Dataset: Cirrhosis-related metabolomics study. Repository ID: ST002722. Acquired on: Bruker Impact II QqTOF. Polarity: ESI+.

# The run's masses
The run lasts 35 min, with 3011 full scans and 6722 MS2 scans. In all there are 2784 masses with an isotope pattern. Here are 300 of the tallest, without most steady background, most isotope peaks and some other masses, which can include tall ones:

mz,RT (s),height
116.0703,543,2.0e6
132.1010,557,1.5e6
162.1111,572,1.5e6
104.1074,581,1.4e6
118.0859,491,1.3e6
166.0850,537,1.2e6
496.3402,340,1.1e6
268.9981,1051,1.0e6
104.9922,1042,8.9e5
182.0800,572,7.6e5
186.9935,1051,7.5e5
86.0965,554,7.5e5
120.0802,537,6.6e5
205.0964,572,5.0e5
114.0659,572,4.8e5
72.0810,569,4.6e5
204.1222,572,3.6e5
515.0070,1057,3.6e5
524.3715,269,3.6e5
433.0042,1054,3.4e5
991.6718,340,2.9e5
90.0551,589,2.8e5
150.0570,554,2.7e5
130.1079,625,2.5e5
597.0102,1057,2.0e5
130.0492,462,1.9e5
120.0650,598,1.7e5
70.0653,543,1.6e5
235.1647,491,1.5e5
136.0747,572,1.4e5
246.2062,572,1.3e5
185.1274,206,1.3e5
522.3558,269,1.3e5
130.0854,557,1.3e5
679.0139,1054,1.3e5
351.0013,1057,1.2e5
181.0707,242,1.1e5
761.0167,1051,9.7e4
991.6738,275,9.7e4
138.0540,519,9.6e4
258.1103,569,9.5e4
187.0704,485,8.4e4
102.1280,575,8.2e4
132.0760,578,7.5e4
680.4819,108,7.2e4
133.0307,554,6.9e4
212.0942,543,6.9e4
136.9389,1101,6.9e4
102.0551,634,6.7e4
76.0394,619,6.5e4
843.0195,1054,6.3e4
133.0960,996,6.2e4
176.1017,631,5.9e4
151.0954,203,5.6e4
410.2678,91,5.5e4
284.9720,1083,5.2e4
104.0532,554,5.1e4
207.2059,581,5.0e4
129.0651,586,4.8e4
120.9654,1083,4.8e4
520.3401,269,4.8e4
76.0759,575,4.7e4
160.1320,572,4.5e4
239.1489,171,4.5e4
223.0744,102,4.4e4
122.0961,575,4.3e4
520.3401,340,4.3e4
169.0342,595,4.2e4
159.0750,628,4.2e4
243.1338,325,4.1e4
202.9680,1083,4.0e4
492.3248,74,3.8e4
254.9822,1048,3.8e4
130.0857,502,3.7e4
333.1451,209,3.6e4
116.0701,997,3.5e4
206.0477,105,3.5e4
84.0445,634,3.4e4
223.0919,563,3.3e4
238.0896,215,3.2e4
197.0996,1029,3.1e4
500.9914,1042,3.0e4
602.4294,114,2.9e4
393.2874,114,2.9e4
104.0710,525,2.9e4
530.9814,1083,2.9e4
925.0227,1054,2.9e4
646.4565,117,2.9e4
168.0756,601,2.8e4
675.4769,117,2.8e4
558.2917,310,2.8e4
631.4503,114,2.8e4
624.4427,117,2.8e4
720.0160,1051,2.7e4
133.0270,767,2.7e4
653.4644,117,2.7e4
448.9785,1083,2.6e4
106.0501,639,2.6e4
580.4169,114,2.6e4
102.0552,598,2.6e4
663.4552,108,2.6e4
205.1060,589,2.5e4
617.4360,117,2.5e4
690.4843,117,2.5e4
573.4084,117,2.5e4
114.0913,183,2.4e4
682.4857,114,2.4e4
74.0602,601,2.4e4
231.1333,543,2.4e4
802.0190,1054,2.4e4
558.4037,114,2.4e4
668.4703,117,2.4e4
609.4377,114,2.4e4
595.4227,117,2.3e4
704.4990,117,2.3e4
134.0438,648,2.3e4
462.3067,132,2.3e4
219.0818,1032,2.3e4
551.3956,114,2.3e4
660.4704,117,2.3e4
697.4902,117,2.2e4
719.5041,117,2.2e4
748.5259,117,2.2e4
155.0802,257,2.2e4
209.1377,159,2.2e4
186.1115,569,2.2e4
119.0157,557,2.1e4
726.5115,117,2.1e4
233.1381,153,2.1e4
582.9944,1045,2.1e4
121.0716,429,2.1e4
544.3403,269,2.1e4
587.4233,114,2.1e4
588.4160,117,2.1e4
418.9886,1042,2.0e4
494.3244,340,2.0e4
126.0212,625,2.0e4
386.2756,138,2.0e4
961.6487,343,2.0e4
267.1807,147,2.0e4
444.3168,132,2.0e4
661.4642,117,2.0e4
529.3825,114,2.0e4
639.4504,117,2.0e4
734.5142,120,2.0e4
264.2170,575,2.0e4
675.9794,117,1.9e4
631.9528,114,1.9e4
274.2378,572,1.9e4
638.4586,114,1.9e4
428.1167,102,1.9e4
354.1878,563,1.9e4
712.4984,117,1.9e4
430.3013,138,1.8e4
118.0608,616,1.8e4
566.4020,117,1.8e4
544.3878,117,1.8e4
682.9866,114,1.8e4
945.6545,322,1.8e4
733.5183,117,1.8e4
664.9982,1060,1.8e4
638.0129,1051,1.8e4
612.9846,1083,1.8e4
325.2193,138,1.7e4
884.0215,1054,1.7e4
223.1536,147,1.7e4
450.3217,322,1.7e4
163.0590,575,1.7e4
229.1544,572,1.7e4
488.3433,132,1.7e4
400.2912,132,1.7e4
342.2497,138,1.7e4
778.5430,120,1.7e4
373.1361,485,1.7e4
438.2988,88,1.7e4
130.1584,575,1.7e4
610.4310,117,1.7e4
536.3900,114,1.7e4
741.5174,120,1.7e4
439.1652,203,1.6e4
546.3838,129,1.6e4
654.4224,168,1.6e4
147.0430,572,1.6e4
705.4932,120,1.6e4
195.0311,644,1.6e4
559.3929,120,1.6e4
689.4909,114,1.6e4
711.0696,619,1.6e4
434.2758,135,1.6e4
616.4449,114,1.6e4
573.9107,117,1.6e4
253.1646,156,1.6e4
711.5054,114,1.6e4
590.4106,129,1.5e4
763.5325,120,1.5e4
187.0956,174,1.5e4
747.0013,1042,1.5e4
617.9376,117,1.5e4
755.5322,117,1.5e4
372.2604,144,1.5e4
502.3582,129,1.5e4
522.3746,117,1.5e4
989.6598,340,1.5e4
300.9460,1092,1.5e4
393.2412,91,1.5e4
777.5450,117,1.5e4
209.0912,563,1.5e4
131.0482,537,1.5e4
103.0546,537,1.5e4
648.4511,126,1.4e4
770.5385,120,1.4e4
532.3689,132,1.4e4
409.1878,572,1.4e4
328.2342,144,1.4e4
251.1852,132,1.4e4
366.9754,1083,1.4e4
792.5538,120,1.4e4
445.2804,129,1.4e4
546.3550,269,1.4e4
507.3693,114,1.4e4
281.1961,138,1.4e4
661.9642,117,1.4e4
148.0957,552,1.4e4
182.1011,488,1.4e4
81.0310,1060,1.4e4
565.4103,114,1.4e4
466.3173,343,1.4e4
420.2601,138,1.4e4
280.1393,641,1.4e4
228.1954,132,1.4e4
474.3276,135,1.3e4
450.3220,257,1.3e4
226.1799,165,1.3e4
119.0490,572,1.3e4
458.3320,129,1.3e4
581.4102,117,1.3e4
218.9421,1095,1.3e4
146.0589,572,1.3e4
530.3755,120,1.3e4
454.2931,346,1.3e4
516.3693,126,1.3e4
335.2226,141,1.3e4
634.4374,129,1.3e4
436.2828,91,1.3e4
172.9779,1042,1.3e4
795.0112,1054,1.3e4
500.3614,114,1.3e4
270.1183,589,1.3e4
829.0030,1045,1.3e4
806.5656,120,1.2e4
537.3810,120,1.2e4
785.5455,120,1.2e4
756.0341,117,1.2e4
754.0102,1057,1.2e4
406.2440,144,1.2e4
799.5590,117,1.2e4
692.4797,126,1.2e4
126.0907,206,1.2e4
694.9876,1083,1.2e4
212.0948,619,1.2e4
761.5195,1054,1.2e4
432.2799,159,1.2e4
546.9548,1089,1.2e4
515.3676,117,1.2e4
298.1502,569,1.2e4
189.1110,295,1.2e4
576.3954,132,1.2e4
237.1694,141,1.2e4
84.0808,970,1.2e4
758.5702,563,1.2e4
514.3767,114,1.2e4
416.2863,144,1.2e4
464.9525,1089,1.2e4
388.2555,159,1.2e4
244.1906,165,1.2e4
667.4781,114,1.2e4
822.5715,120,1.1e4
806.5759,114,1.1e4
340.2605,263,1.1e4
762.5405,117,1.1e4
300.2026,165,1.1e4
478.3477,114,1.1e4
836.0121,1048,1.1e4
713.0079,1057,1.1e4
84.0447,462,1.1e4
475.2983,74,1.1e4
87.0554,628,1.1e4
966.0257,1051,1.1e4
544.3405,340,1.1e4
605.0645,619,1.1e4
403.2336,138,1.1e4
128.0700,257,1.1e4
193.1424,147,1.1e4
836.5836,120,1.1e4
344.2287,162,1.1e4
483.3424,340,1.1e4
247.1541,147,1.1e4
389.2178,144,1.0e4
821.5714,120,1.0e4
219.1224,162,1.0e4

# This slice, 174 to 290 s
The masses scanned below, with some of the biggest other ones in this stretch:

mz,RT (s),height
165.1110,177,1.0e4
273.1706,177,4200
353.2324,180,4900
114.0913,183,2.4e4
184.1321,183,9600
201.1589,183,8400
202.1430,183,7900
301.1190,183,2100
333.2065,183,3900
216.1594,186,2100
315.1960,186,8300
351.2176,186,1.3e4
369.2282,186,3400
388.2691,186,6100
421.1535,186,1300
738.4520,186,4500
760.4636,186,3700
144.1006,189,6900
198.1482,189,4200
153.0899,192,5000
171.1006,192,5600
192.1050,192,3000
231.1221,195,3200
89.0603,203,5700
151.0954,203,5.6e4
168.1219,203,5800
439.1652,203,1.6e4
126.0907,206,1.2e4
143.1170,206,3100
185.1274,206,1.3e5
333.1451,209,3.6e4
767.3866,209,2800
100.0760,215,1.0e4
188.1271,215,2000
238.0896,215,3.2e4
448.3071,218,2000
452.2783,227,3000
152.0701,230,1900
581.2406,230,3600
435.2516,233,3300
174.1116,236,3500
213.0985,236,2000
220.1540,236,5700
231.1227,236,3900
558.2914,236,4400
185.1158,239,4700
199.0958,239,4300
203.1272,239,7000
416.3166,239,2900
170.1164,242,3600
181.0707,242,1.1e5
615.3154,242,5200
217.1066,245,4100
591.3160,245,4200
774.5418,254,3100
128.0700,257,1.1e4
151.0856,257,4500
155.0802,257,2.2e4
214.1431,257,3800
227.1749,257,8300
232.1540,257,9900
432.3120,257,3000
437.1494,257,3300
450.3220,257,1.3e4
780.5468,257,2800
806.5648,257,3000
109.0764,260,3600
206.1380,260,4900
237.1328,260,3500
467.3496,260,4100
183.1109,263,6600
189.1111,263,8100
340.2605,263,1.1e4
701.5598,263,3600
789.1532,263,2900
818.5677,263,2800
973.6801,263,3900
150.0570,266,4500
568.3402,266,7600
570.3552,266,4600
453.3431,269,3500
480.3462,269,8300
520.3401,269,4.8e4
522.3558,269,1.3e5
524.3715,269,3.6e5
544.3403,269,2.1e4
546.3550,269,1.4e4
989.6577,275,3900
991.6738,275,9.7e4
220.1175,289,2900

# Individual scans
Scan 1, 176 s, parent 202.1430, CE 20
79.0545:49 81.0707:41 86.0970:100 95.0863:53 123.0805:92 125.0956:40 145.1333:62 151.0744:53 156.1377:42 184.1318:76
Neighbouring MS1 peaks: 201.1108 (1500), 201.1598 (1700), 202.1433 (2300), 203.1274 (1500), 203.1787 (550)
Composition C10H20NO3+; not identified further.
Assigned peaks: 184.1318 C10H18NO2+ (H2O lost) | 156.1377 C9H18NO+ (CH2O2 lost) | 125.0956 C8H13O+ (C2H7NO2 lost) | 123.0805 C8H11O+ | 95.0863 C7H11+ | 86.0970 C5H12N+ | 81.0707 C6H9+ | 79.0545 C6H7+

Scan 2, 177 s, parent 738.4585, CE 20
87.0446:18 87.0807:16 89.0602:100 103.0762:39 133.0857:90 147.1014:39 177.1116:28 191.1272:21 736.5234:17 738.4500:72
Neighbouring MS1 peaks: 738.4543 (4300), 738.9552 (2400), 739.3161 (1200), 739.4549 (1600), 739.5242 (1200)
Likely multiply charged ion. Another ion of the same compound would help confirm this. The spectrum may be mixed.

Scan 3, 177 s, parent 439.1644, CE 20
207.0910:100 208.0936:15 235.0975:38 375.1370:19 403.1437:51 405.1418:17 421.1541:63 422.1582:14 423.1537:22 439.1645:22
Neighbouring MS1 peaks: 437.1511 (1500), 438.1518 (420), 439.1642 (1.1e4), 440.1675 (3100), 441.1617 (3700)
C22H24ClN6O2+; most likely C22H23ClN6O2 as [M+H]+. No structure assigned. Class: Azoles.
Chance of each structure for C22H23ClN6O2 [M+H]+: 0.19 CC(O)CCc1nc(Cl)c(CO)n1Cc1ccc(-c2ccccc2-c2nn[nH]n2)cc1 | 0.15 CCCC(O)c1nc(Cl)c(CO)n1Cc1ccc(-c2ccccc2-c2nn[nH]n2)cc1 | 0.66 something else
Assigned peaks: 439.1645 C22H24ClN6O2+ precursor | 421.1541 C22H22ClN6O+ (H2O lost) | 403.1437 C22H20ClN6+ (2 H2O lost)

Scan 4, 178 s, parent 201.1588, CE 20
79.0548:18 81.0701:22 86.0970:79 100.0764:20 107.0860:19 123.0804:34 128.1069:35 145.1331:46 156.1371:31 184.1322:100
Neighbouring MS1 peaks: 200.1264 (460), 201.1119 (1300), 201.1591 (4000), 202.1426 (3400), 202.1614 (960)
C10H21N2O2+; most likely C10H20N2O2 as [M+H]+. No structure assigned.
Chance of each structure for C10H20N2O2 [M+H]+: 0.14 CCC(=O)NCCCCCNC(C)=O (in silico) | 0.86 something else
Assigned peaks: 184.1322 C10H18NO2+ (NH3 lost) | 156.1371 C9H18NO+ (CH3NO lost) | 145.1331 C7H17N2O+ (C3H4O lost) | 128.1069 C7H14NO+ (C3H7NO lost) | 123.0804 C8H11O+ | 107.0860 C8H11+ | 100.0764 C5H10NO+ | 86.0970 C5H12N+ | 81.0701 C6H9+ | 79.0548 C6H7+

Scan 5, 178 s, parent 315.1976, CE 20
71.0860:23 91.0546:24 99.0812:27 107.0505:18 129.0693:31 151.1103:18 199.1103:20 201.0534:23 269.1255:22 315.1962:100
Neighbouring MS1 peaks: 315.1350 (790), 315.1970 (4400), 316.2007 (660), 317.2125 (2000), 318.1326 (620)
Composition C20H27O3+; not identified further. Possibly formed in the source.
Assigned peaks: 315.1962 C20H27O3+ precursor | 201.0534 C12H9O3+ | 199.1103 C14H15O+ | 151.1103 C10H15O+ | 129.0693 C10H9+ | 107.0505 C7H7O+ | 99.0812 C6H11O+ | 91.0546 C7H7+ | 71.0860 C5H11+

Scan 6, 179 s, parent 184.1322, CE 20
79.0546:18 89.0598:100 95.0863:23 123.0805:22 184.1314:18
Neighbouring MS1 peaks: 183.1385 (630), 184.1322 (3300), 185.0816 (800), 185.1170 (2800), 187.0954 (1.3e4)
Elutes with scan 4, and the two masses fit one molecule, C10H20N2O2, as [M+H]+ there and [M+H-NH3]+ here. So this ion is probably C10H18NO2+.
Assigned peaks: 184.1314 C10H18NO2+ precursor | 123.0805 C8H11O+ (C2H7NO lost) | 95.0863 C7H11+ (C3H7NO2 lost) | 79.0546 C6H7+

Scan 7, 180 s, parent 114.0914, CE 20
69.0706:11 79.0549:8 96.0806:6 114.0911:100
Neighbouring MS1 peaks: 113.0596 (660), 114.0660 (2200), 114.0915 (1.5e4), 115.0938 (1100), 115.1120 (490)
[M+H]+ of C6H11NO, probably Caprolactam, OC1=NCCCCC1.
Chance of each structure for C6H11NO [M+H]+: 0.70 Caprolactam, OC1=NCCCCC1 | 0.30 something else
Assigned peaks: 114.0911 C6H12NO+ precursor | 96.0806 C6H10N+ (H2O lost) | 79.0549 C6H7+ (H2O + NH3 lost) | 69.0706 C5H9+ (CH3NO lost)

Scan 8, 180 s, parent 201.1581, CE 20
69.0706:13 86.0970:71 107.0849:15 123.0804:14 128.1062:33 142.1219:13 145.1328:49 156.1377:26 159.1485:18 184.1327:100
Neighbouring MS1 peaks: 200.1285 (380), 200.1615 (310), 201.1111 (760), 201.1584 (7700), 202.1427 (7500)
C10H21N2O2+; most likely C10H20N2O2 as [M+H]+. No structure assigned.
Chance of each structure for C10H20N2O2 [M+H]+: 0.14 CCC(=O)NCCCCCNC(C)=O (in silico) | 0.86 something else
Assigned peaks: 184.1327 C10H18NO2+ (NH3 lost) | 159.1485 C8H19N2O+ (C2H2O lost) | 156.1377 C9H18NO+ (CH3NO lost) | 145.1328 C7H17N2O+ (C3H4O lost) | 142.1219 C8H16NO+ (C2H5NO lost) | 128.1062 C7H14NO+ (C3H7NO lost) | 123.0804 C8H11O+ | 107.0849 C8H11+ | 86.0970 C5H12N+ | 69.0706 C5H9+

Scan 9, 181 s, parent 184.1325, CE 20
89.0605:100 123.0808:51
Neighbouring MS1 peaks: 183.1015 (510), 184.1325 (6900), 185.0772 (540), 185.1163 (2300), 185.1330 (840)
Comes out with scan 4, and the two masses fit one molecule, C10H20N2O2, as [M+H]+ there and [M+H-NH3]+ here. So this ion is probably C10H18NO2+.
Assigned peaks: 123.0808 C8H11O+ (C2H7NO lost)

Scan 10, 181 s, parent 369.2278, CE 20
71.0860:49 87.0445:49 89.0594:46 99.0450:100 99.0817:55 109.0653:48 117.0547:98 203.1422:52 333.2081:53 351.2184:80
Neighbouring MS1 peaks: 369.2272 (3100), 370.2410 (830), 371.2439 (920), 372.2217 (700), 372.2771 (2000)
Ion formula probably C20H33O6+.
Assigned peaks: 351.2184 C20H31O5+ (H2O lost) | 333.2081 C20H29O4+ (2 H2O lost) | 203.1422 C14H19O+ | 117.0547 C5H9O3+ | 109.0653 C7H9O+ | 99.0817 C6H11O+ | 99.0450 C5H7O2+ | 89.0594 C4H9O2+ | 87.0445 C4H7O2+ | 71.0860 C5H11+

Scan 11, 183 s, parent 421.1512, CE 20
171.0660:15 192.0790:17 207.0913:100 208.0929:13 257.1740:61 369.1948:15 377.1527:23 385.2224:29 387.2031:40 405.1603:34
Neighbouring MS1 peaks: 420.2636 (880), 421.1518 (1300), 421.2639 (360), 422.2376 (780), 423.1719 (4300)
[M+H]+ of C22H21ClN6O, probably Losartan Carboxaldehyde, CCCCc1nc(Cl)c(C=O)n1Cc1ccc(-c2ccccc2-c2nn[nH]n2)cc1.

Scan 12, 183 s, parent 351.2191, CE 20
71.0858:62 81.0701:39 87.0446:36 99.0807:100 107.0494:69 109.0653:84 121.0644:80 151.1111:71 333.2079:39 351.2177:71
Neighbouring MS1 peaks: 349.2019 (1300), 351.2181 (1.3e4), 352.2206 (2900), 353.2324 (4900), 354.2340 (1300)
Elutes with scan 10, and together they fit one molecule, C20H32O6, as [M+H]+ there and [M+H-H2O]+ here. That would make the ion C20H31O5+.
Chance of each structure for C20H30O5 [M+H]+: 0.26 15-dehydro-prostaglandin I2, CCCCCC(=O)C=CC1C(O)CC2OC(=CCCCC(=O)O)CC21 | 0.03 CCCCCC(=O)CCC1=C(CC2OC2CCCC(=O)O)C(=O)CC1 (in silico) | 0.71 something else
Assigned peaks: 351.2177 C20H31O5+ precursor | 333.2079 C20H29O4+ (H2O lost) | 151.1111 C10H15O+ | 121.0644 C8H9O+ | 109.0653 C7H9O+ | 107.0494 C7H7O+ | 99.0807 C6H11O+ | 87.0446 C4H7O2+ | 81.0701 C6H9+ | 71.0858 C5H11+

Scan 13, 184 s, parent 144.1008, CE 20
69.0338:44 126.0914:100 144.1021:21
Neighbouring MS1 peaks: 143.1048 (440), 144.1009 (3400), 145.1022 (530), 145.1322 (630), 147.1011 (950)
Composition C7H14NO2+; not identified further.
Assigned peaks: 144.1021 C7H14NO2+ precursor | 126.0914 C7H12NO+ (H2O lost) | 69.0338 C4H5O+ (C3H9NO lost)

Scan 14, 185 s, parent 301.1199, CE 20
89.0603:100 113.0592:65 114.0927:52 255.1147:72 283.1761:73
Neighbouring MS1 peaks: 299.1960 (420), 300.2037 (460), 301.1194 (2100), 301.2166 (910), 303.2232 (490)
Composition C16H17N2O4+; not identified further. This scan alone may not settle the call.
Assigned peaks: 255.1147 C15H15N2O2+ (CH2O2 lost) | 114.0927 C6H12NO+ | 113.0592 C6H9O2+

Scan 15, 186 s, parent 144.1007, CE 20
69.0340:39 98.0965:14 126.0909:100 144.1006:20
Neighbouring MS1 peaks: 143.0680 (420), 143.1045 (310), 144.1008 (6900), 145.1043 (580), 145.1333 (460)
Composition C7H14NO2+; not identified further.
Assigned peaks: 144.1006 C7H14NO2+ precursor | 126.0909 C7H12NO+ (H2O lost) | 98.0965 C6H12N+ (CH2O2 lost) | 69.0340 C4H5O+ (C3H9NO lost)

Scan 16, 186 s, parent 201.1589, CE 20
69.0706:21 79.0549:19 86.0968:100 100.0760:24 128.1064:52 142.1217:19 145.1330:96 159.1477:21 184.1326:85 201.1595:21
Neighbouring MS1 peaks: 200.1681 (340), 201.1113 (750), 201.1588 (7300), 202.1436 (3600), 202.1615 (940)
C10H21N2O2+; most likely C10H20N2O2 as [M+H]+. No structure assigned.
Chance of each structure for C10H20N2O2 [M+H]+: 0.14 CCC(=O)NCCCCCNC(C)=O (in silico) | 0.86 something else
Assigned peaks: 201.1595 C10H21N2O2+ precursor | 184.1326 C10H18NO2+ (NH3 lost) | 159.1477 C8H19N2O+ (C2H2O lost) | 145.1330 C7H17N2O+ (C3H4O lost) | 142.1217 C8H16NO+ (C2H5NO lost) | 128.1064 C7H14NO+ (C3H7NO lost) | 100.0760 C5H10NO+ | 86.0968 C5H12N+ | 79.0549 C6H7+ | 69.0706 C5H9+

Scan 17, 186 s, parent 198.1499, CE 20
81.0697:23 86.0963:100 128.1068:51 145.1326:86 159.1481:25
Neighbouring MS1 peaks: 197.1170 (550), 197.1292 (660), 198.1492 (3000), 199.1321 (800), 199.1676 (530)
Ion formula probably C11H20NO2+. Another ion of the same compound would help confirm this.
Assigned peaks: 128.1068 C7H14NO+ (C4H6O lost) | 86.0963 C5H12N+ | 81.0697 C6H9+

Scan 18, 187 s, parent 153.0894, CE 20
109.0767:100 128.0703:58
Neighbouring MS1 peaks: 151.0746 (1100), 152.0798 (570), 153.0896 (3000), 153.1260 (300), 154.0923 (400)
Composition C9H13O2+; not identified further. This scan alone may not settle the call. Much of the strong signal is not assigned to this ion.

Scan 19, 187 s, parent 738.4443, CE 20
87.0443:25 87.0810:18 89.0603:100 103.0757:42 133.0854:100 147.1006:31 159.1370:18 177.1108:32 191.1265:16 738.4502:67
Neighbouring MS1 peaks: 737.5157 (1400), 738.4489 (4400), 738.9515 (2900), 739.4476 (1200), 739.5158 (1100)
Likely multiply charged ion. Another ion of the same compound would help confirm this. The spectrum may be mixed.

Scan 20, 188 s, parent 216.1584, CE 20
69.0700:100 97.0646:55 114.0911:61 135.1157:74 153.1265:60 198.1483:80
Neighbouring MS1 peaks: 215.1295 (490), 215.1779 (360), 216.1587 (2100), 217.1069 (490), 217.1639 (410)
C11H22NO3+; most likely C11H21NO3 as [M+H]+. No structure assigned.
Assigned peaks: 198.1483 C11H20NO2+ (H2O lost) | 153.1265 C10H17O+ (CH5NO2 lost) | 135.1157 C10H15+ | 114.0911 C6H12NO+ | 97.0646 C6H9O+ | 69.0700 C5H9+

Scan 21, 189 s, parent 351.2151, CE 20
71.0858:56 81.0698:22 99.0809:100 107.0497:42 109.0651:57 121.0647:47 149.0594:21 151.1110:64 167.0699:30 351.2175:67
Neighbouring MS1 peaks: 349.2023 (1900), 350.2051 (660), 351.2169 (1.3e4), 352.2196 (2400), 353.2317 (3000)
Comes out with scan 10, and the two masses fit one molecule, C20H32O6, as [M+H]+ there and [M+H-H2O]+ here. So this ion is probably C20H31O5+.
Chance of each structure for C20H30O5 [M+H]+: 0.26 15-dehydro-prostaglandin I2, CCCCCC(=O)C=CC1C(O)CC2OC(=CCCCC(=O)O)CC21 | 0.03 CCCCCC(=O)CCC1=C(CC2OC2CCCC(=O)O)C(=O)CC1 (in silico) | 0.71 something else
Assigned peaks: 351.2175 C20H31O5+ precursor | 167.0699 C9H11O3+ | 151.1110 C10H15O+ | 149.0594 C9H9O2+ | 121.0647 C8H9O+ | 109.0651 C7H9O+ | 107.0497 C7H7O+ | 99.0809 C6H11O+ | 81.0698 C6H9+ | 71.0858 C5H11+

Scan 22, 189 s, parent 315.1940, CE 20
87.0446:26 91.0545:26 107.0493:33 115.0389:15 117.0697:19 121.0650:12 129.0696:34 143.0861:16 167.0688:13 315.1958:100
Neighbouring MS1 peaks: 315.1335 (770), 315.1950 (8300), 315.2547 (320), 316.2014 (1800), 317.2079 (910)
Elutes with scan 21, and the two masses fit one molecule, C20H30O5, as [M+H]+ there and [M+H-2H2O]+ here. That would make the ion C20H27O3+.
Chance of each structure for C20H26O3 [M+H]+: 0.11 C#CC1(O)CCC2C3CC(O)C4=CC(=O)CCC4C3CCC21C | 0.11 C#CC1(O)CCC2C3CCC4=CC(=O)CCC4(O)C3CCC21C | 0.07 15-deoxyprostaglandin J3, CCC=CCC=CC=C1C(=O)C=CC1CC=CCCCC(=O)O | 0.71 something else
Assigned peaks: 315.1958 C20H27O3+ precursor | 167.0688 C9H11O3+ | 143.0861 C11H11+ | 129.0696 C10H9+ | 121.0650 C8H9O+ | 117.0697 C9H9+ | 115.0389 C5H7O3+ | 107.0493 C7H7O+ | 91.0545 C7H7+ | 87.0446 C4H7O2+

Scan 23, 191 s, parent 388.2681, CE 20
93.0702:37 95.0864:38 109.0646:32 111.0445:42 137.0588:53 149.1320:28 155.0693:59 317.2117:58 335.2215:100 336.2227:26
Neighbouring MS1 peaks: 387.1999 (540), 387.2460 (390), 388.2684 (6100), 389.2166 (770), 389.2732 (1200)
Ion formula probably C20H38NO6+. This spectrum alone may not be enough to confirm it.
Chance of each structure for C20H34O6 [M+NH4]+: 0.34 6,15-diketo-13,14-dihydroprostaglandinf1alpha, CCCCCC(=O)CCC1C(O)CC(O)C1CC(=O)CCCCC(=O)O | 0.66 something else
Assigned peaks: 335.2215 C20H31O4+ (2 H2O + NH3 lost) | 317.2117 C20H29O3+ | 155.0693 C8H11O3+ | 149.1320 C11H17+ | 137.0588 C8H9O2+ | 111.0445 C6H7O2+ | 109.0646 C7H9O+ | 95.0864 C7H11+ | 93.0702 C7H9+

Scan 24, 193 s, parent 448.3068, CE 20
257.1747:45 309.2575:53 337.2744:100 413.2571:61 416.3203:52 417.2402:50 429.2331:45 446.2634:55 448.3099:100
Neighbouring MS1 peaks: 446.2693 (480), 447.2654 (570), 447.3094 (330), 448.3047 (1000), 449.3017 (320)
Ion formula probably C26H42NO5+. Another ion of the same compound would help confirm this.

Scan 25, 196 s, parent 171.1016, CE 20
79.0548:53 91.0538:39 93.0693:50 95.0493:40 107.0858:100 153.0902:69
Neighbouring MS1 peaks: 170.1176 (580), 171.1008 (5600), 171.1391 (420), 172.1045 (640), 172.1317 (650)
C9H15O3+; most likely C9H14O3 as [M+H]+. No structure assigned.
Assigned peaks: 153.0902 C9H13O2+ (H2O lost) | 107.0858 C8H11+ (CH2O2 + H2O lost) | 95.0493 C6H7O+ (C3H8O2 lost) | 93.0693 C7H9+ (C2H6O3 lost) | 91.0538 C7H7+ | 79.0548 C6H7+ (C3H8O3 lost)

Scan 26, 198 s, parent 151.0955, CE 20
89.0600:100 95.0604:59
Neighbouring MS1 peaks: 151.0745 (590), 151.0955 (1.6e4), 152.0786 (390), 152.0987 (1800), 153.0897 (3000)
[M+H]+ of C6H14O4; best candidate, uncertain: Triethylene glycol, OCCOCCOCCO. Another ion of the same compound would help confirm this.
Assigned peaks: 89.0600 C4H9O2+ (C2H6O2 lost)

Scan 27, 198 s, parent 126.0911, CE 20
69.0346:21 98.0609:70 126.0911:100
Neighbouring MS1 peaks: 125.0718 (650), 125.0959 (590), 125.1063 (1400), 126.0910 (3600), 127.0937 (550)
Composition C7H12NO+; not identified further. Possibly formed in the source.
Assigned peaks: 126.0911 C7H12NO+ precursor | 98.0609 C5H8NO+ (C2H4 lost) | 69.0346 C4H5O+ (C3H7N lost)

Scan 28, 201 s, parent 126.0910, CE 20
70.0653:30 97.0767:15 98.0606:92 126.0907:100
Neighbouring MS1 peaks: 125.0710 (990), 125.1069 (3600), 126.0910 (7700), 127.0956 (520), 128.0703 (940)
Composition C7H12NO+; not identified further. Possibly formed in the source.
Assigned peaks: 126.0907 C7H12NO+ precursor | 98.0606 C5H8NO+ (C2H4 lost) | 70.0653 C4H8N+ (C3H4O lost)

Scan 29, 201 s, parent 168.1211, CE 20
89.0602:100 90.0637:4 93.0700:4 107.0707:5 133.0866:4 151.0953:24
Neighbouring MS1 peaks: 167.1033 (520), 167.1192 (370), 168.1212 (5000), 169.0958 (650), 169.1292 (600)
Appears at about the same time as scan 26, and together they fit one molecule, C6H14O4, as [M+H]+ there and [M+NH4]+ here. [M+NH4]+ of C6H14O4, probably Triethylene glycol, OCCOCCOCCO. Class: Organooxygen compounds.
Chance of each structure for C6H14O4 [M+NH4]+: 0.81 Triethylene glycol, OCCOCCOCCO | 0.19 something else
Assigned peaks: 151.0953 C6H15O4+ (NH3 lost) | 133.0866 C6H13O3+ (H2O + NH3 lost) | 107.0707 C4H11O3+ from *OCCOCCO | 89.0602 C4H9O2+ from *CCOCCO

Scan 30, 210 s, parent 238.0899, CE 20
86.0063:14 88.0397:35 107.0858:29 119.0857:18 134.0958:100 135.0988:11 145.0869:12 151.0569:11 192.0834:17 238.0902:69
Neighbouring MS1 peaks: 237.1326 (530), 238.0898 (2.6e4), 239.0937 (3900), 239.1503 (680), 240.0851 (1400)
Tentatively 2-(3,4-dimethylphenyl)-1,3-thiazolidine-4-carboxylic acid, Cc1ccc(C2NC(C(=O)O)CS2)cc1C or a related isomer (C12H15NO2S, [M+H]+).
Assigned peaks: 238.0902 C12H16NO2S+ precursor | 192.0834 C11H14NS+ (CH2O2 lost) | 151.0569 C9H11S+ (C3H5NO2 lost) | 134.0958 C9H12N+ | 119.0857 C9H11+ | 107.0858 C8H11+ | 88.0397 C3H6NO2+ | 86.0063 C3H4NS+

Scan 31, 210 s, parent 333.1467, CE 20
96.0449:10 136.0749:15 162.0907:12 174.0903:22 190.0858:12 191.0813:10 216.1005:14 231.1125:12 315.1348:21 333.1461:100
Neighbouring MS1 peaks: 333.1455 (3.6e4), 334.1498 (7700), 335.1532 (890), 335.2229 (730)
Ion formula probably C17H21N2O5+.
Assigned peaks: 333.1461 C17H21N2O5+ precursor | 315.1348 C17H19N2O4+ (H2O lost) | 231.1125 C13H15N2O2+ | 216.1005 C13H14NO2+ | 191.0813 C10H11N2O2+ | 190.0858 C11H12NO2+ | 174.0903 C11H12NO+ | 162.0907 C10H12NO+ | 136.0749 C8H10NO+ | 96.0449 C5H6NO+

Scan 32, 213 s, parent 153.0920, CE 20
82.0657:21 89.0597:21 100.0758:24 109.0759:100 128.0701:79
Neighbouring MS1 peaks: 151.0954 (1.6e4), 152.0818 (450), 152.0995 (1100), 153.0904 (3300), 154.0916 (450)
This mass peaks at the same time as that of scan 25, which has this ion among its fragments, so it may be a piece broken off in the ion source. Without that clue: Composition C9H13O2+; not identified further. This scan alone may not settle the call. Much of the strong signal is not assigned to this ion.

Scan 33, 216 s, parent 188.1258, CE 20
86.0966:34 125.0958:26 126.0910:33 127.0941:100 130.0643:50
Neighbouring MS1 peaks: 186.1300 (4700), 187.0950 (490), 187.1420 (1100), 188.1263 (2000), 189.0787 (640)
Ion formula probably C9H18NO3+. Another ion of the same compound would help confirm this.
Assigned peaks: 126.0910 C7H12NO+ (C2H6O2 lost) | 125.0958 C8H13O+ (CH5NO2 lost) | 86.0966 C5H12N+

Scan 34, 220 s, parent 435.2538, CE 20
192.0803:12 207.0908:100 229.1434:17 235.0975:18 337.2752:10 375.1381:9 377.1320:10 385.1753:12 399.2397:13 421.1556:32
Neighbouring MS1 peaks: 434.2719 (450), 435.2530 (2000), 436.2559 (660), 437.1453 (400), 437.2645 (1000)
Composition C21H40O7P+; not identified further. This scan alone may not settle the call. Much of the strong signal is not assigned to this ion.

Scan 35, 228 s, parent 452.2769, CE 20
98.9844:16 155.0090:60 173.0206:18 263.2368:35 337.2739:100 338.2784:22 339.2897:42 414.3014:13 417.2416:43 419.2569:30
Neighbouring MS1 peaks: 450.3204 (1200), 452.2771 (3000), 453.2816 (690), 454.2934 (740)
Ion formula probably C21H43NO7P+.
Assigned peaks: 417.2416 C21H38O6P+ (H2O + NH3 lost) | 263.2368 C18H31O+ | 173.0206 C3H10O6P+ | 155.0090 C3H8O5P+ | 98.9844 H4O4P+

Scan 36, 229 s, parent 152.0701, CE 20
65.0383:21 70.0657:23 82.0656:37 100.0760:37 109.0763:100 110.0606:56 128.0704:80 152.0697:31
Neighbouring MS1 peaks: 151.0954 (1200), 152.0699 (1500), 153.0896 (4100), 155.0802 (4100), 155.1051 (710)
Composition C8H10NO2+; not identified further. This scan alone may not settle the call.

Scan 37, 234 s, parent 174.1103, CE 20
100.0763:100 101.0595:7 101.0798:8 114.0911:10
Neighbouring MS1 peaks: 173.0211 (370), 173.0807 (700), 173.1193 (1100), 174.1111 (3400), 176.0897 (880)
C8H16NO3+; most likely C8H15NO3 as [M+H]+. No structure assigned. This scan alone may not settle the call.
Assigned peaks: 114.0911 C6H12NO+ (C2H4O2 lost) | 101.0595 C5H9O2+ (C3H7NO lost) | 100.0763 C5H10NO+ (C3H6O2 lost)

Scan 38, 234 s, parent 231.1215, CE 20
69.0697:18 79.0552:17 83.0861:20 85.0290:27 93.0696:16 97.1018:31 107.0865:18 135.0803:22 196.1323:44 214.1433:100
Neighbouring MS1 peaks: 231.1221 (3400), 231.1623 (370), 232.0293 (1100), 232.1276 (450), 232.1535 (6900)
Ion formula probably C11H19O5+. Another ion of the same compound would help confirm this.
Assigned peaks: 135.0803 C9H11O+ | 107.0865 C8H11+ | 97.1018 C7H13+ | 93.0696 C7H9+ | 85.0290 C4H5O2+ | 83.0861 C6H11+ | 79.0552 C6H7+ | 69.0697 C5H9+

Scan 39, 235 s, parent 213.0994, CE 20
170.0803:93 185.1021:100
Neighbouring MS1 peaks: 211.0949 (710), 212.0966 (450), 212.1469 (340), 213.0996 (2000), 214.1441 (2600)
[M+H]+ of C8H12N4O3, probably CN(C=O)c1c(N)n(C)c(=O)n(C)c1=O. Class: Diazines.
Chance of each structure for C8H12N4O3 [M+H]+: 0.72 CN(C=O)c1c(N)n(C)c(=O)n(C)c1=O | 0.28 something else
Assigned peaks: 185.1021 C7H13N4O2+ (CO lost)

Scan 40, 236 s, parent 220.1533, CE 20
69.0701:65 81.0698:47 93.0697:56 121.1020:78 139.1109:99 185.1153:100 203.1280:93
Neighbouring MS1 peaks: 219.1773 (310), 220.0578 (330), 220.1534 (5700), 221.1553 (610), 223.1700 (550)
C10H22NO4+; most likely C10H18O4 as [M+NH4]+. No structure assigned.
Chance of each structure for C10H18O4 [M+NH4]+: 0.10 Sebacic acid, O=C(O)CCCCCCCCC(=O)O | 0.90 something else
Assigned peaks: 203.1280 C10H19O4+ (NH3 lost) | 185.1153 C10H17O3+ (H2O + NH3 lost) | 139.1109 C9H15O+ | 121.1020 C9H13+ | 93.0697 C7H9+ | 81.0698 C6H9+ | 69.0701 C5H9+

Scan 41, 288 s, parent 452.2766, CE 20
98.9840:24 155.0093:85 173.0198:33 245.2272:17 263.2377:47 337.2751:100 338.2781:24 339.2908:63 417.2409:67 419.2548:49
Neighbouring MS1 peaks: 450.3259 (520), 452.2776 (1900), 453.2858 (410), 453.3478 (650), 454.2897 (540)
Ion formula probably C21H43NO7P+.
Assigned peaks: 417.2409 C21H38O6P+ (H2O + NH3 lost) | 263.2377 C18H31O+ | 245.2272 C18H29+ | 173.0198 C3H10O6P+ | 155.0093 C3H8O5P+ | 98.9840 H4O4P+

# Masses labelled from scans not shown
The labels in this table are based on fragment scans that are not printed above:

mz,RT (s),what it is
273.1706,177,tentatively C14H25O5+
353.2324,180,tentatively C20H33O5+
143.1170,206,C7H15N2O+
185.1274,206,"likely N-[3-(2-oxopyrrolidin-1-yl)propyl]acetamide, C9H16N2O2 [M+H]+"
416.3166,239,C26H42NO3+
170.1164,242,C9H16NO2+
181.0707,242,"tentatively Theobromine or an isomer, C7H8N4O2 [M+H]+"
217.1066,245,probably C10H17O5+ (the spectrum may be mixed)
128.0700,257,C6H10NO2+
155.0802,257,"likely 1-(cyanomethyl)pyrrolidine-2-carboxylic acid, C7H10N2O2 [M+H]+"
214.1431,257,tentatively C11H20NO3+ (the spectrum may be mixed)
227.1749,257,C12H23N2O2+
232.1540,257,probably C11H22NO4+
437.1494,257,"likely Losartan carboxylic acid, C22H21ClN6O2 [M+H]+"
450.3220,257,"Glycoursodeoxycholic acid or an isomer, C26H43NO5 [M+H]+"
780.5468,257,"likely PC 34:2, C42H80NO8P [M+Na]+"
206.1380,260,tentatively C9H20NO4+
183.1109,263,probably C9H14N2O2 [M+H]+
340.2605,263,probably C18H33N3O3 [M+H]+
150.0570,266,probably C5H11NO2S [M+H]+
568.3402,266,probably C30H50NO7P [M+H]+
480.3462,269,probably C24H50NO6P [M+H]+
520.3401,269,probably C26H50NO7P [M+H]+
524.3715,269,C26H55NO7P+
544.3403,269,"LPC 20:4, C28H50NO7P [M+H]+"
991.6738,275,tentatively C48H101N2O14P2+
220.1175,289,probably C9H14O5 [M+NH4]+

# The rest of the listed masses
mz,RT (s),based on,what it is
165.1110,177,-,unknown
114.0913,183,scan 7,"likely Caprolactam, C6H11NO [M+H]+, usually a lab contaminant"
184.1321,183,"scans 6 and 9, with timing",probably [M+H-NH3]+ of the molecule that gives 201.1589 (C10H20N2O2)
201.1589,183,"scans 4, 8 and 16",probably C10H20N2O2 [M+H]+
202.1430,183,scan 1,C10H20NO3+
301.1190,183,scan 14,probably C16H17N2O4+
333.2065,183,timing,probably [M+H-2H2O]+ of the molecule that gives 369.2282 (tentatively C20H32O6)
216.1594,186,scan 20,probably C11H21NO3 [M+H]+
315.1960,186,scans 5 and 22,probably C20H27O3+
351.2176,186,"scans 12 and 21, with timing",probably [M+H-H2O]+ of the molecule that gives 369.2282 (tentatively C20H32O6)
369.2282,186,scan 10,"tentatively C20H33O6+, which with 351.2176 and 333.2065 fits [M+H]+ of C20H32O6"
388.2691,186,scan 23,tentatively C20H38NO6+
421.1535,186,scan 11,"likely Losartan Carboxaldehyde, C22H21ClN6O [M+H]+"
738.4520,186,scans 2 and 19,"probably a multiply charged ion, in a PEG-type series, so probably a contaminant"
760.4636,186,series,"likely a PEG-type polymer or detergent, one of a series with steps of C2H4O"
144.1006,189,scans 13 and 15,C7H14NO2+
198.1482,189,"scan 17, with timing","C11H20NO2+, probably an in-source fragment of the molecule that gives 216.1594 (C11H21NO3)"
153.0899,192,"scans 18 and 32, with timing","C9H13O2+, probably an in-source fragment of the molecule that gives 171.1006 (C9H14O3)"
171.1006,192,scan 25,probably C9H14O3 [M+H]+
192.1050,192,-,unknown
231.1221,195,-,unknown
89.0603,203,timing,"probably an in-source fragment of the molecule that gives 168.1219 (likely Triethylene glycol), usually a lab contaminant"
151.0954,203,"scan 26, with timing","probably [M+H]+ of the molecule that gives 168.1219 (likely Triethylene glycol), usually a lab contaminant"
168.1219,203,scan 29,"likely Triethylene glycol, C6H14O4 [M+NH4]+, usually a lab contaminant"
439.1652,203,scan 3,probably C22H23ClN6O2 [M+H]+
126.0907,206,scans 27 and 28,C7H12NO+
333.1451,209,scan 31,tentatively C17H21N2O5+
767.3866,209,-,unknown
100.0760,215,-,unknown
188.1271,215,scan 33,tentatively C9H18NO3+
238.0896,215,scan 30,"tentatively 2-(3,4-dimethylphenyl)-1,3-thiazolidine-4-carboxylic acid or an isomer, C12H15NO2S [M+H]+"
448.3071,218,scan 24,tentatively C26H42NO5+
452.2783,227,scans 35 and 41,tentatively C21H43NO7P+
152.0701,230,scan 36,probably C8H10NO2+
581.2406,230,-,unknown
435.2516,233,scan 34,probably C21H40O7P+ (the spectrum may be mixed)
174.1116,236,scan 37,probably C8H15NO3 [M+H]+
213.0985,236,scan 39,"likely CN(C=O)c1c(N)n(C)c(=O)n(C)c1=O, C8H12N4O3 [M+H]+"
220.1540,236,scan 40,probably C10H18O4 [M+NH4]+
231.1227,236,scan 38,tentatively C11H19O5+
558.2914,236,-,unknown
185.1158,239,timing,probably [M+H-H2O]+ of the molecule that gives 220.1540 (C10H18O4)
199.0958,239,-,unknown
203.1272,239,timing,probably [M+H]+ of the molecule that gives 220.1540 (C10H18O4)
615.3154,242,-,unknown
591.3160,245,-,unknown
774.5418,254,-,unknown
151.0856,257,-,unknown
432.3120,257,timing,probably [M+H-H2O]+ of the molecule that gives 450.3220 (Glycoursodeoxycholic acid or an isomer)
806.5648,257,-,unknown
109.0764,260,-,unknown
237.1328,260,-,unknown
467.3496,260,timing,probably [M+NH4]+ of the molecule that gives 450.3220 (Glycoursodeoxycholic acid or an isomer)
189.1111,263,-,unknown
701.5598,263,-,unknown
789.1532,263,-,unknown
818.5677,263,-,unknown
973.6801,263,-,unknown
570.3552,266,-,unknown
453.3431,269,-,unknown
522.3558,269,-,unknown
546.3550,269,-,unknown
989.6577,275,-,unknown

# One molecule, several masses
- At 183 s, 2 masses probably come from one molecule, C10H20N2O2: 201.1589 [M+H]+ and 184.1321 [M+H-NH3]+.
- At 186 s, 2 masses probably come from one molecule, C11H21NO3: 216.1594 [M+H]+ and 198.1482 fragment.
- At 186 s, 3 masses probably come from one molecule, C20H32O6: 369.2282 [M+H]+, 351.2176 [M+H-H2O]+ and 333.2065 [M+H-2H2O]+.
- At 192 s, 2 masses probably come from one molecule, C9H14O3: 171.1006 [M+H]+ and 153.0899 fragment.
- At 203 s, 3 masses probably come from one molecule, likely Triethylene glycol (C6H14O4), usually a lab contaminant: 168.1219 [M+NH4]+, 151.0954 [M+H]+ and 89.0603 fragment.
- At 236 s, 3 masses probably come from one molecule, C10H18O4: 220.1540 [M+NH4]+, 203.1272 [M+H]+ and 185.1158 [M+H-H2O]+.
- At 257 s, 3 masses probably come from one molecule, Glycoursodeoxycholic acid or an isomer (C26H43NO5): 450.3220 [M+H]+, 467.3496 [M+NH4]+ and 432.3120 [M+H-H2O]+.